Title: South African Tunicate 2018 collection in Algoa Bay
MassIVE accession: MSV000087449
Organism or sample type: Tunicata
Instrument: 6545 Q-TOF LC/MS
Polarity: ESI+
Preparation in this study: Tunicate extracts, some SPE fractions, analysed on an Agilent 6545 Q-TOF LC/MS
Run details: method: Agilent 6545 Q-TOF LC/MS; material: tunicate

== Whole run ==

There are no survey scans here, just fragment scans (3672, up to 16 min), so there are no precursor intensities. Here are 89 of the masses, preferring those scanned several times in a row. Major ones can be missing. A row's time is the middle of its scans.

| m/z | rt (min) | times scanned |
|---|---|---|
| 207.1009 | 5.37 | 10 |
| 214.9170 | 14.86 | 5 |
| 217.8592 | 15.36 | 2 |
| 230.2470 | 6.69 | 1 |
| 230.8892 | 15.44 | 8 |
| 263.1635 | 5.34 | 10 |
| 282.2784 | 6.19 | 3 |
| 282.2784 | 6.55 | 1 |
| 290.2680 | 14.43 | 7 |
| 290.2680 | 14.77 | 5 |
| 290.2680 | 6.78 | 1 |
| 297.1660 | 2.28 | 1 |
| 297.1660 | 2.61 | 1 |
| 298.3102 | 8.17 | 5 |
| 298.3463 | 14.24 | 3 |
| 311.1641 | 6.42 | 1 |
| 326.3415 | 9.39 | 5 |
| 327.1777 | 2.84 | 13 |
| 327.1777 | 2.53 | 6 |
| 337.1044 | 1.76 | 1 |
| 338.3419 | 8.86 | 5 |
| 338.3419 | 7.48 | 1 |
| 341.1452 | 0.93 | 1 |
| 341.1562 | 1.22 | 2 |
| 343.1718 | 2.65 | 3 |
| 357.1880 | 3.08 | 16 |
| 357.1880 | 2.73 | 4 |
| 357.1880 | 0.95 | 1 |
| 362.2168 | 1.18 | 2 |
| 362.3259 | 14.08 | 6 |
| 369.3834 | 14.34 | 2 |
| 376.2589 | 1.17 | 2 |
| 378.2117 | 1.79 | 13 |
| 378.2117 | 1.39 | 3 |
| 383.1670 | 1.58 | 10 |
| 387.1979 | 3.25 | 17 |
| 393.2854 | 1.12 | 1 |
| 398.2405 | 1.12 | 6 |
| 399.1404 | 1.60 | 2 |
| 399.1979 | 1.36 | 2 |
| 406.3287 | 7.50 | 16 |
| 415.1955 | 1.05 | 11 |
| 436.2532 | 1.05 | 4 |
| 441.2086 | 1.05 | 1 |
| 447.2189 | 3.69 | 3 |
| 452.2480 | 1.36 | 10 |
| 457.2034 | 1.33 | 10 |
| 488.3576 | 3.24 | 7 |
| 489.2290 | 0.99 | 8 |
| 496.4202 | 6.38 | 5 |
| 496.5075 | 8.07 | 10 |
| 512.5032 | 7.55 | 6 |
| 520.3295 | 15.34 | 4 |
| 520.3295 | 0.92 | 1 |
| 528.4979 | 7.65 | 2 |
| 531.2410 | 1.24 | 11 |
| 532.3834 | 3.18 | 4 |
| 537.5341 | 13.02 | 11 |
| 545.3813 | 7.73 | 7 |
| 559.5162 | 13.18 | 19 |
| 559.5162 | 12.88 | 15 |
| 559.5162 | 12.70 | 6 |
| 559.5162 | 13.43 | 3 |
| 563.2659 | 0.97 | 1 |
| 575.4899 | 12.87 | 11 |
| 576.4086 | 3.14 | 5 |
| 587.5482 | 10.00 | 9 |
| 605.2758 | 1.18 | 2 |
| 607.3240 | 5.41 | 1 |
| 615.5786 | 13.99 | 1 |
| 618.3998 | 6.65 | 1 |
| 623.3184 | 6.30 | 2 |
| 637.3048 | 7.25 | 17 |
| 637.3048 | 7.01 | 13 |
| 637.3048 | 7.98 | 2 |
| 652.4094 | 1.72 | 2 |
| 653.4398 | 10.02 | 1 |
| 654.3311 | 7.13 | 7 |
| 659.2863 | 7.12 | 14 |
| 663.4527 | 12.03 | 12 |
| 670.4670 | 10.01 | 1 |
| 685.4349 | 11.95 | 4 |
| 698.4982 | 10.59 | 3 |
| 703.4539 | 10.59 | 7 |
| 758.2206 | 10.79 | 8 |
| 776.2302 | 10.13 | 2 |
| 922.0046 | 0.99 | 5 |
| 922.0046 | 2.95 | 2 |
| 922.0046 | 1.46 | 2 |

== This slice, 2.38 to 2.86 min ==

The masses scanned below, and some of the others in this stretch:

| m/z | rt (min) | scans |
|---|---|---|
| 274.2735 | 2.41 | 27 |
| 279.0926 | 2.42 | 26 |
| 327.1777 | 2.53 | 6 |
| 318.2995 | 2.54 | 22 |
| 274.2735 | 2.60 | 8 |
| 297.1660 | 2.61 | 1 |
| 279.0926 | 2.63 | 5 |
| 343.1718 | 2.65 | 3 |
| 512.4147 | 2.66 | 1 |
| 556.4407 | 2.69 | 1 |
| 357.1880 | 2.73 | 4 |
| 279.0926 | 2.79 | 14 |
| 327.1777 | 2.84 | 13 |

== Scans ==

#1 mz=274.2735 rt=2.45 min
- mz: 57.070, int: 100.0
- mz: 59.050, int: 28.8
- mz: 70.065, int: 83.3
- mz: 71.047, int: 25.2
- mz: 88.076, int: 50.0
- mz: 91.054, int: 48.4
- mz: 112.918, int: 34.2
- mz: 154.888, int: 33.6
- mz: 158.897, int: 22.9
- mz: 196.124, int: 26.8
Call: C16H36NO2+; most likely C16H35NO2 as [M+H]+. No structure assigned.
Fragment ions:
  57.070 C4H9+
  59.050 C3H7O+
  70.065 C4H8N+
  88.076 C4H10NO+
Ranked candidates:
  0.14 Lauryldiethanolamine, CCCCCCCCCCCCN(CCO)CCO as [M+H]+
  0.07 Palmitic acid, CCCCCCCCCCCCCCCC(=O)O as [M+NH4]+
  0.79 something else

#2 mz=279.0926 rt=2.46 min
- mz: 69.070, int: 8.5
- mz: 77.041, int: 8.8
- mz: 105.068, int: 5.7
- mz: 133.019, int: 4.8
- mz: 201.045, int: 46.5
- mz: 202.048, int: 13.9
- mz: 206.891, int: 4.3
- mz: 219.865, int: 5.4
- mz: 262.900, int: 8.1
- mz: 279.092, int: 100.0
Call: Likely Triphenylphosphine oxide, O=P(c1ccccc1)(c1ccccc1)c1ccccc1 (C18H15OP, [M+H]+). Likely class: Benzene and substituted derivatives.
Fragment ions:
  201.045 C12H10OP+ (loss of C6H6)
  279.092 C18H16OP+ precursor
Ranked candidates for C18H15OP [M+H]+:
  0.87 Triphenylphosphine oxide, O=P(c1ccccc1)(c1ccccc1)c1ccccc1
  0.13 something else

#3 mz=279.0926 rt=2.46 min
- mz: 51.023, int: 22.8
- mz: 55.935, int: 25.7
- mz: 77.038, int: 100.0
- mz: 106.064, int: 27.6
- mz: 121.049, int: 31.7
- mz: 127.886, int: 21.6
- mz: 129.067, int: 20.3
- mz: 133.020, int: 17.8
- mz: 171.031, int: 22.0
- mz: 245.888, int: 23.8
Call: Ion formula C18H16OP+; adduct and structure open. Much of the strong signal is not assigned to this ion.

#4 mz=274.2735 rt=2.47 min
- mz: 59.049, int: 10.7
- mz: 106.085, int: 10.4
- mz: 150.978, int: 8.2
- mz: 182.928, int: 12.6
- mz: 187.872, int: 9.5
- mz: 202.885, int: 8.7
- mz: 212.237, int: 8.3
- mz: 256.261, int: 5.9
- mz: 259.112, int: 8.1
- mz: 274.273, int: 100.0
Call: C16H36NO2+; most likely C16H35NO2 as [M+H]+. No structure assigned.

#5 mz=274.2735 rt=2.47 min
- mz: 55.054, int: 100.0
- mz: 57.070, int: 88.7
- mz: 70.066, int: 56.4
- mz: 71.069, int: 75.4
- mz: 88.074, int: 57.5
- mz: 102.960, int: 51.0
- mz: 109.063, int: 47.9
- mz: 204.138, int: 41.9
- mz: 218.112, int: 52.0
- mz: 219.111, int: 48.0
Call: C16H36NO2+; most likely C16H35NO2 as [M+H]+. No structure assigned. Much of the strong signal is not assigned to this ion.

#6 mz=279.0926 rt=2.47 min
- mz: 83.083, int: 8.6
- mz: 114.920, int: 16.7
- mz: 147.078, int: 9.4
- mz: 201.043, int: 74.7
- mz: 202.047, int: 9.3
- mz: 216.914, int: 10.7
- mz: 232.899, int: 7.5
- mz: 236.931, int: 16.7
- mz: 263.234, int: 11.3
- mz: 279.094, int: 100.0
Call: Ion formula C18H16OP+; adduct and structure open. Much of the strong signal is not assigned to this ion.

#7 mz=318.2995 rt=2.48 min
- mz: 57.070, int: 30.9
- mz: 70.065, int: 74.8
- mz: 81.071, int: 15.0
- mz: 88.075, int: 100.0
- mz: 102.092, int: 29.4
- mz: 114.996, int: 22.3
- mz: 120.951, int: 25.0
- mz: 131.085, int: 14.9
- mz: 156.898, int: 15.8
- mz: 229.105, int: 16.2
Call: C18H40NO3+; most likely C18H39NO3 as [M+H]+. No structure assigned.
Fragment ions:
  57.070 C4H9+
  70.065 C4H8N+
  88.075 C4H10NO+
  102.092 C5H12NO+

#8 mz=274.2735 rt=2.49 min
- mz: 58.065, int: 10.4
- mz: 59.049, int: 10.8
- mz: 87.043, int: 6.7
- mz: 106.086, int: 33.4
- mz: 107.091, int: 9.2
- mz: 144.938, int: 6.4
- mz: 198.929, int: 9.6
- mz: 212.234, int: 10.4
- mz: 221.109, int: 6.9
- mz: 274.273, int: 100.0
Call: Ion formula C16H36NO2+; adduct and structure open.

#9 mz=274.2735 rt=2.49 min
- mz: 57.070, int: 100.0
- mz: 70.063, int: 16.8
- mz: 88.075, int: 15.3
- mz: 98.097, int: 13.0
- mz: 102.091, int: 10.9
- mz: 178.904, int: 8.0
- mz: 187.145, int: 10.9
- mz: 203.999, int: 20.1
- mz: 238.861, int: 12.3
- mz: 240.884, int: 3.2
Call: C16H36NO2+; most likely C16H35NO2 as [M+H]+. No structure assigned. This scan alone may not settle the call.
Fragment ions:
  57.070 C4H9+
  98.097 C6H12N+
  102.091 C5H12NO+
Ranked candidates for C16H35NO2 [M+H]+:
  0.39 Lauryldiethanolamine, CCCCCCCCCCCCN(CCO)CCO
  0.61 something else

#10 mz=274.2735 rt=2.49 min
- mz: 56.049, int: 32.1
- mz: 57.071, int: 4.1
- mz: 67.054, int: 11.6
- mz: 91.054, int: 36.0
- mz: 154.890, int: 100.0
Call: Best ion formula, uncertain: C16H36NO2+. This scan alone may not settle the call. Much of the strong signal is not assigned to this ion.

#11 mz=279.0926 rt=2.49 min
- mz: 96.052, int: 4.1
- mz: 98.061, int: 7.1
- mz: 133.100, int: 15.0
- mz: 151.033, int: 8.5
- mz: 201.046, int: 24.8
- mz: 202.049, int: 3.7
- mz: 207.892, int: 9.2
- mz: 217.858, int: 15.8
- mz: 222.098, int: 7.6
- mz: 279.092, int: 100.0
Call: Likely Triphenylphosphine oxide, O=P(c1ccccc1)(c1ccccc1)c1ccccc1 (C18H15OP, [M+H]+).

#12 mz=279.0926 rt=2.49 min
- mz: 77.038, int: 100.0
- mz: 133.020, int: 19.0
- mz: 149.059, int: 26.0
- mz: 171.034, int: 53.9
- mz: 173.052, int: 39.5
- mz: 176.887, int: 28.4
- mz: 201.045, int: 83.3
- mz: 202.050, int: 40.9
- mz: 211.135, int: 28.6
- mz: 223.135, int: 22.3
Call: Ion formula C18H16OP+; adduct and structure open.

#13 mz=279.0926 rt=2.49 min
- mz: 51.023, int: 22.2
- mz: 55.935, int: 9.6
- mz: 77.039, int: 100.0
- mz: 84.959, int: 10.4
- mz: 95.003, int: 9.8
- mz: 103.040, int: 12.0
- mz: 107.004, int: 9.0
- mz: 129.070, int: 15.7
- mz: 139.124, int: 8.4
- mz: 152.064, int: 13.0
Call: Best ion formula, uncertain: C18H16OP+.

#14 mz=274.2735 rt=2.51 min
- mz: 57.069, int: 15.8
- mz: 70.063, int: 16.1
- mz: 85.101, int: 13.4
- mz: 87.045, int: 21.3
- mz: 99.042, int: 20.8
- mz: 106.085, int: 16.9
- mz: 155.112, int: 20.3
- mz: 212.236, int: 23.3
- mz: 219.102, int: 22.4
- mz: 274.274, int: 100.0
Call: Best ion formula, uncertain: C16H36NO2+.

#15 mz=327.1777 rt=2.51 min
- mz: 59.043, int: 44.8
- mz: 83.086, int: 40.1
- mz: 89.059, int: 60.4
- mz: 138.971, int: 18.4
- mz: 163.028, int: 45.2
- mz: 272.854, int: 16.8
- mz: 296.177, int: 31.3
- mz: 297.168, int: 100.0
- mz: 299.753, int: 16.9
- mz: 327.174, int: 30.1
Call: Neutral losses: CH2O to 297.168. Low-mass fragments fit 89.059 C4H9O2+, 83.086 C6H11+. Possible markers: 89.059 (polyethylene glycol unit). No formula scored well. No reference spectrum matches.

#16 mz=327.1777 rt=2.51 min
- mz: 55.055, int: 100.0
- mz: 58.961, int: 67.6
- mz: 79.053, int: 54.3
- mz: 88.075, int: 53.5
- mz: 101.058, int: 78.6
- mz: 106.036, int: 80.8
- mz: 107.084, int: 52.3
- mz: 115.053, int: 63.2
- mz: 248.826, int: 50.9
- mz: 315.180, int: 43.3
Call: Low-mass fragments fit 88.075 C4H10NO+, 55.055 C4H7+. No formula scored well. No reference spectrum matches.

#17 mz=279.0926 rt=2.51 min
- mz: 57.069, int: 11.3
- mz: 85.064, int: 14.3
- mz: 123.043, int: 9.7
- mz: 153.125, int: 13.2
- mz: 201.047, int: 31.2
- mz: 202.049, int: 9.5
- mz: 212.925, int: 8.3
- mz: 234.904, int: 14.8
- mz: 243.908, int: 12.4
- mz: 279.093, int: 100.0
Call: Likely Triphenylphosphine oxide, O=P(c1ccccc1)(c1ccccc1)c1ccccc1 (C18H15OP, [M+H]+).

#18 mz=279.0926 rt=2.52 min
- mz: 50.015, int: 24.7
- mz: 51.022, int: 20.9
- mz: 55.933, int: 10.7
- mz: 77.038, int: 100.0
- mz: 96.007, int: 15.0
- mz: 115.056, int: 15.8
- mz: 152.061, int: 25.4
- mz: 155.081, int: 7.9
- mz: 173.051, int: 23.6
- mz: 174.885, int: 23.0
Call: Ion formula C18H16OP+; adduct and structure open.

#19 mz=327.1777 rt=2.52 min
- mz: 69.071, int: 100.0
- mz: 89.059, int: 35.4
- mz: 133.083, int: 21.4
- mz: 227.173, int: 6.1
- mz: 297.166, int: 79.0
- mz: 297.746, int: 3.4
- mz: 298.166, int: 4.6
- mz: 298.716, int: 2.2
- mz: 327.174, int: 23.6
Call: Neutral losses: CH2O to 297.166. Low-mass fragments fit 89.059 C4H9O2+, 69.071 C5H9+. Possible markers: 89.059 (polyethylene glycol unit). Ranked ion formulas (unconfirmed): C15H28NaO6+, score 0.08. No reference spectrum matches.

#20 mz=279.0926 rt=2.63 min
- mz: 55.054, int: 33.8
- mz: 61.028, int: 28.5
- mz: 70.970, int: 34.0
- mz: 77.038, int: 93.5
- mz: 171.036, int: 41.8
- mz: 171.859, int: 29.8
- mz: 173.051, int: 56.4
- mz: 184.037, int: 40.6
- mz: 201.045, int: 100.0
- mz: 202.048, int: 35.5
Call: [M+H]+ of C18H15OP; best candidate, uncertain: Triphenylphosphine oxide, O=P(c1ccccc1)(c1ccccc1)c1ccccc1.

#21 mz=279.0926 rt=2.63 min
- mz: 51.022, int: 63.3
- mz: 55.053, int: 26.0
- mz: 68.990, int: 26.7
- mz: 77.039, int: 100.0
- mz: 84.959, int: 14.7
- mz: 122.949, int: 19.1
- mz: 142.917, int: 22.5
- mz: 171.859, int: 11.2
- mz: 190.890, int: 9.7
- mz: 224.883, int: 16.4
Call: Ion formula C18H16OP+; adduct and structure open. This scan alone may not settle the call.

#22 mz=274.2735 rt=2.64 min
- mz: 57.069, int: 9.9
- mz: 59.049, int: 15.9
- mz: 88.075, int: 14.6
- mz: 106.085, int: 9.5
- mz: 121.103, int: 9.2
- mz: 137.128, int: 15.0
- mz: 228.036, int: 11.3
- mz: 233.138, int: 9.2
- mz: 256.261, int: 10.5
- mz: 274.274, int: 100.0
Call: [M+H]+ of C16H35NO2; a weak lead is Lauryldiethanolamine, CCCCCCCCCCCCN(CCO)CCO or something close to it.

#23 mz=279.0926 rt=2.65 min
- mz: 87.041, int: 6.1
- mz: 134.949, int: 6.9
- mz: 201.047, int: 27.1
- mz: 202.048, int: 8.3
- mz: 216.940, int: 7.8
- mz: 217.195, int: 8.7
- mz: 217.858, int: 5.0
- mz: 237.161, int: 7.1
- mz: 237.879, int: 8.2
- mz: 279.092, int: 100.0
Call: Likely Triphenylphosphine oxide, O=P(c1ccccc1)(c1ccccc1)c1ccccc1 (C18H15OP, [M+H]+).

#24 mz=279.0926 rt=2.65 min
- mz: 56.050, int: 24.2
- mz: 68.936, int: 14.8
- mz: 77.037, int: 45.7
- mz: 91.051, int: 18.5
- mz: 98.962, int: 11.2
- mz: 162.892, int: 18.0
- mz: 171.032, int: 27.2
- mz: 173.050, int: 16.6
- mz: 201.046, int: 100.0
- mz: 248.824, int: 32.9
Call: Likely Triphenylphosphine oxide, O=P(c1ccccc1)(c1ccccc1)c1ccccc1 (C18H15OP, [M+H]+). Much of the strong signal is not assigned to this ion.

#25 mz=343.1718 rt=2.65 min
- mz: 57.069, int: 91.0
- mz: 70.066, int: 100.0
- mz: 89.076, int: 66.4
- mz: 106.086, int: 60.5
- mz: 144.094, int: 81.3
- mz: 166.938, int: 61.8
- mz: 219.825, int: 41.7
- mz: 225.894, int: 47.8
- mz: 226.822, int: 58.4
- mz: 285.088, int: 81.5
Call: Low-mass fragments fit 106.086 C4H12NO2+, 70.066 C4H8N+, 57.069 C4H9+. Possible markers: 70.066 (proline immonium). No formula scored well. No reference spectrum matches.

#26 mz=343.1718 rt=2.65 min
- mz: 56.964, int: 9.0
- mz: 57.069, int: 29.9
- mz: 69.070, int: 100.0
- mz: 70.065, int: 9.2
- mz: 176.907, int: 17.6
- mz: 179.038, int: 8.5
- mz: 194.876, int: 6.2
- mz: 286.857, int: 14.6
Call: Low-mass fragments fit 70.065 C4H8N+, 69.070 C5H9+. No formula scored well. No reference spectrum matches.

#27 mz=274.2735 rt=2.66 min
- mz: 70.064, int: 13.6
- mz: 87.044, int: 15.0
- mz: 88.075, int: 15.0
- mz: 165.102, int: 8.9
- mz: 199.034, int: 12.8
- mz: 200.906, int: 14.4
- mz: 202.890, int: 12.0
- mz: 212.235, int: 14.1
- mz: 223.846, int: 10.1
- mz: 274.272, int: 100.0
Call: [M+H]+ of C16H35NO2; a weak lead is Lauryldiethanolamine, CCCCCCCCCCCCN(CCO)CCO or something close to it.

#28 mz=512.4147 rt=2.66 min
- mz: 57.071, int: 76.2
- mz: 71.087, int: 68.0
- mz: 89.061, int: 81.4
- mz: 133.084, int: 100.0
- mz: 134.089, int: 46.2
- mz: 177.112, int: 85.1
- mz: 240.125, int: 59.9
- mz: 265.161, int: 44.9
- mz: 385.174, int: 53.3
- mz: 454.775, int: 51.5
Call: Ion formula C26H58NO8+; adduct and structure open. This scan alone may not settle the call. Much of the strong signal is not assigned to this ion.

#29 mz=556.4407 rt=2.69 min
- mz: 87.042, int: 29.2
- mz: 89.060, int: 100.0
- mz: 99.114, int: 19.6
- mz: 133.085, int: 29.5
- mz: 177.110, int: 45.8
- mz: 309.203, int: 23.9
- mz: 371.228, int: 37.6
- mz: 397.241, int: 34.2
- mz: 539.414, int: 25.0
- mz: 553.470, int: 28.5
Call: [M+NH4]+ of C28H58O9; probably Octaethylene glycol monododecyl ether, CCCCCCCCCCCCOCCOCCOCCOCCOCCOCCOCCOCCO or a near isomer.
Fragment ions:
  89.060 C4H9O2+
  133.085 C6H13O3+
  371.228 C16H35O9+
  539.414 C28H59O9+ (loss of NH3)

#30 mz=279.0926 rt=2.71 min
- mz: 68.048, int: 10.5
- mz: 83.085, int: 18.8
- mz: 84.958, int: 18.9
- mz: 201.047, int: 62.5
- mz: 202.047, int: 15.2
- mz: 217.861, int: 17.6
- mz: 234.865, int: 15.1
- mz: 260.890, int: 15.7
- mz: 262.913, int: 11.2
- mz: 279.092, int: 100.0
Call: [M+H]+ of C18H15OP; best candidate, uncertain: Triphenylphosphine oxide, O=P(c1ccccc1)(c1ccccc1)c1ccccc1.

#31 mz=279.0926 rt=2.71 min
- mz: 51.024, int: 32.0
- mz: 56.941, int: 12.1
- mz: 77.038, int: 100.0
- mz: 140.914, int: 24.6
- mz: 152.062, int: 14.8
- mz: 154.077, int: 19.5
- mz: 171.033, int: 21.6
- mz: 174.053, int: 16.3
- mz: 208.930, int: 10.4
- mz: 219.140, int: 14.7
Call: Ion formula C18H16OP+; adduct and structure open.

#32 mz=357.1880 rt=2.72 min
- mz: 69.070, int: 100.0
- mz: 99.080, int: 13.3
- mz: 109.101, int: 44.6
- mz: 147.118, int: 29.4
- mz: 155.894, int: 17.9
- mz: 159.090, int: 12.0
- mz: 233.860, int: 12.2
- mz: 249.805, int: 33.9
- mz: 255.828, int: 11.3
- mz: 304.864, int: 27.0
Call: Low-mass fragments fit 109.101 C8H13+, 69.070 C5H9+. No formula scored well. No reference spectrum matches.

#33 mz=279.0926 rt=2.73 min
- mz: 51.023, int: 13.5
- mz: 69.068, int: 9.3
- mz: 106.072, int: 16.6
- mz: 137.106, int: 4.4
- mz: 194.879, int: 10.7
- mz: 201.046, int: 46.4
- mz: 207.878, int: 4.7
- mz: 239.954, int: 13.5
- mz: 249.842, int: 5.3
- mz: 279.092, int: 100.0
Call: Likely Triphenylphosphine oxide, O=P(c1ccccc1)(c1ccccc1)c1ccccc1 (C18H15OP, [M+H]+).

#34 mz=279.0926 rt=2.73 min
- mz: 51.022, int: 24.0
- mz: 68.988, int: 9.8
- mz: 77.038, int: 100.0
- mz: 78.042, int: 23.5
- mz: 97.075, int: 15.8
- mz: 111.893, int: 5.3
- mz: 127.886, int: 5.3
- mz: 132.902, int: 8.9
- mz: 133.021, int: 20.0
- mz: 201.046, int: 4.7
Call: Ion formula C18H16OP+; adduct and structure open. This scan alone may not settle the call.

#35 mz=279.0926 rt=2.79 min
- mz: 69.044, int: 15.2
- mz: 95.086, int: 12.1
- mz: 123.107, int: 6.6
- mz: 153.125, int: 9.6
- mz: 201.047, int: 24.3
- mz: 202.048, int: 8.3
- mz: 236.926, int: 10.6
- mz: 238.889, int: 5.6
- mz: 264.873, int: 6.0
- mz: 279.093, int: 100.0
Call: Likely Triphenylphosphine oxide, O=P(c1ccccc1)(c1ccccc1)c1ccccc1 (C18H15OP, [M+H]+).

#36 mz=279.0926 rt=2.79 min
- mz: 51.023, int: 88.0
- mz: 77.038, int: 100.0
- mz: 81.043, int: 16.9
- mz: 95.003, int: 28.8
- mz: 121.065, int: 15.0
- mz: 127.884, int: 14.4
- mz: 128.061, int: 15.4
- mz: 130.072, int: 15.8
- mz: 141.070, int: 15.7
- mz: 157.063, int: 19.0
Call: Best ion formula, uncertain: C18H16OP+.

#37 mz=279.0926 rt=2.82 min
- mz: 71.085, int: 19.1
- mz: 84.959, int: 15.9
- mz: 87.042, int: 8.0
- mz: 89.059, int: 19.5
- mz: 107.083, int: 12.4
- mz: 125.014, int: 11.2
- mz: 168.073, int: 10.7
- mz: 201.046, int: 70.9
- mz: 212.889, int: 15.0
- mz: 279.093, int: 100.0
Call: [M+H]+ of C18H15OP; best candidate, uncertain: Triphenylphosphine oxide, O=P(c1ccccc1)(c1ccccc1)c1ccccc1.

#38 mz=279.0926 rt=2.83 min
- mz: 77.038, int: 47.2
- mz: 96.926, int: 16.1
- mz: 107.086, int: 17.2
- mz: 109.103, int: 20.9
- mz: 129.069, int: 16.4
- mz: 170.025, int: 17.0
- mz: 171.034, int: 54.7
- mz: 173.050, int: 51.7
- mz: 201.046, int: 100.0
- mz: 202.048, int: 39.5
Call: [M+H]+ of C18H15OP: Triphenylphosphine oxide, O=P(c1ccccc1)(c1ccccc1)c1ccccc1.

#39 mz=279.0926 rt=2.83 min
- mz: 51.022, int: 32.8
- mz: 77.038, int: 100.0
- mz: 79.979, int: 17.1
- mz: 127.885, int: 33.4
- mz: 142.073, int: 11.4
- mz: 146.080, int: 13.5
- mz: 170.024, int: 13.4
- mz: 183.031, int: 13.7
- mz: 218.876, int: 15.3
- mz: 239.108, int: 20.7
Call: Ion formula C18H16OP+; adduct and structure open. Much of the strong signal is not assigned to this ion.

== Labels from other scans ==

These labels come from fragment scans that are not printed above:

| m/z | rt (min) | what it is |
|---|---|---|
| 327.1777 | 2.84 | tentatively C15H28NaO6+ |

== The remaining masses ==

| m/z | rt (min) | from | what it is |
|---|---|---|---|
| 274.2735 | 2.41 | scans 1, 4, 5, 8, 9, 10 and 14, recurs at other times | probably C16H35NO2 [M+H]+ (perhaps background, or a peak's tail) |
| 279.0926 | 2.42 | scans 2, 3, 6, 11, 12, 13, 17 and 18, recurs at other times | likely Triphenylphosphine oxide, C18H15OP [M+H]+, usually a lab contaminant (perhaps background, or a peak's tail) |
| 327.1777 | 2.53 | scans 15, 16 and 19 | unlabelled |
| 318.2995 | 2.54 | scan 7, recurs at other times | probably C18H39NO3 [M+H]+ (perhaps background, or a peak's tail) |
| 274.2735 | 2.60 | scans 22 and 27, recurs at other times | tentatively Lauryldiethanolamine or an isomer, C16H35NO2 [M+H]+, usually a lab contaminant (perhaps background, or a peak's tail) |
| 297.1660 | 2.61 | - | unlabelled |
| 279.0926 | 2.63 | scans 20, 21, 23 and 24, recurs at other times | likely Triphenylphosphine oxide, C18H15OP [M+H]+, usually a lab contaminant (perhaps background, or a peak's tail) |
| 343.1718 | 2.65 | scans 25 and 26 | unlabelled |
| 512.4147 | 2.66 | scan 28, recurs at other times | probably C26H58NO8+ (the spectrum may be mixed) (perhaps background, or a peak's tail) |
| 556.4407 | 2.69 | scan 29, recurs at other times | likely Octaethylene glycol monododecyl ether or an isomer, C28H58O9 [M+NH4]+, usually a lab contaminant (perhaps background, or a peak's tail) |
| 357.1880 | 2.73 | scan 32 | unlabelled |
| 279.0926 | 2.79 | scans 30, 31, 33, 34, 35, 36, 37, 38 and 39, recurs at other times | likely Triphenylphosphine oxide, C18H15OP [M+H]+, usually a lab contaminant (perhaps background, or a peak's tail) |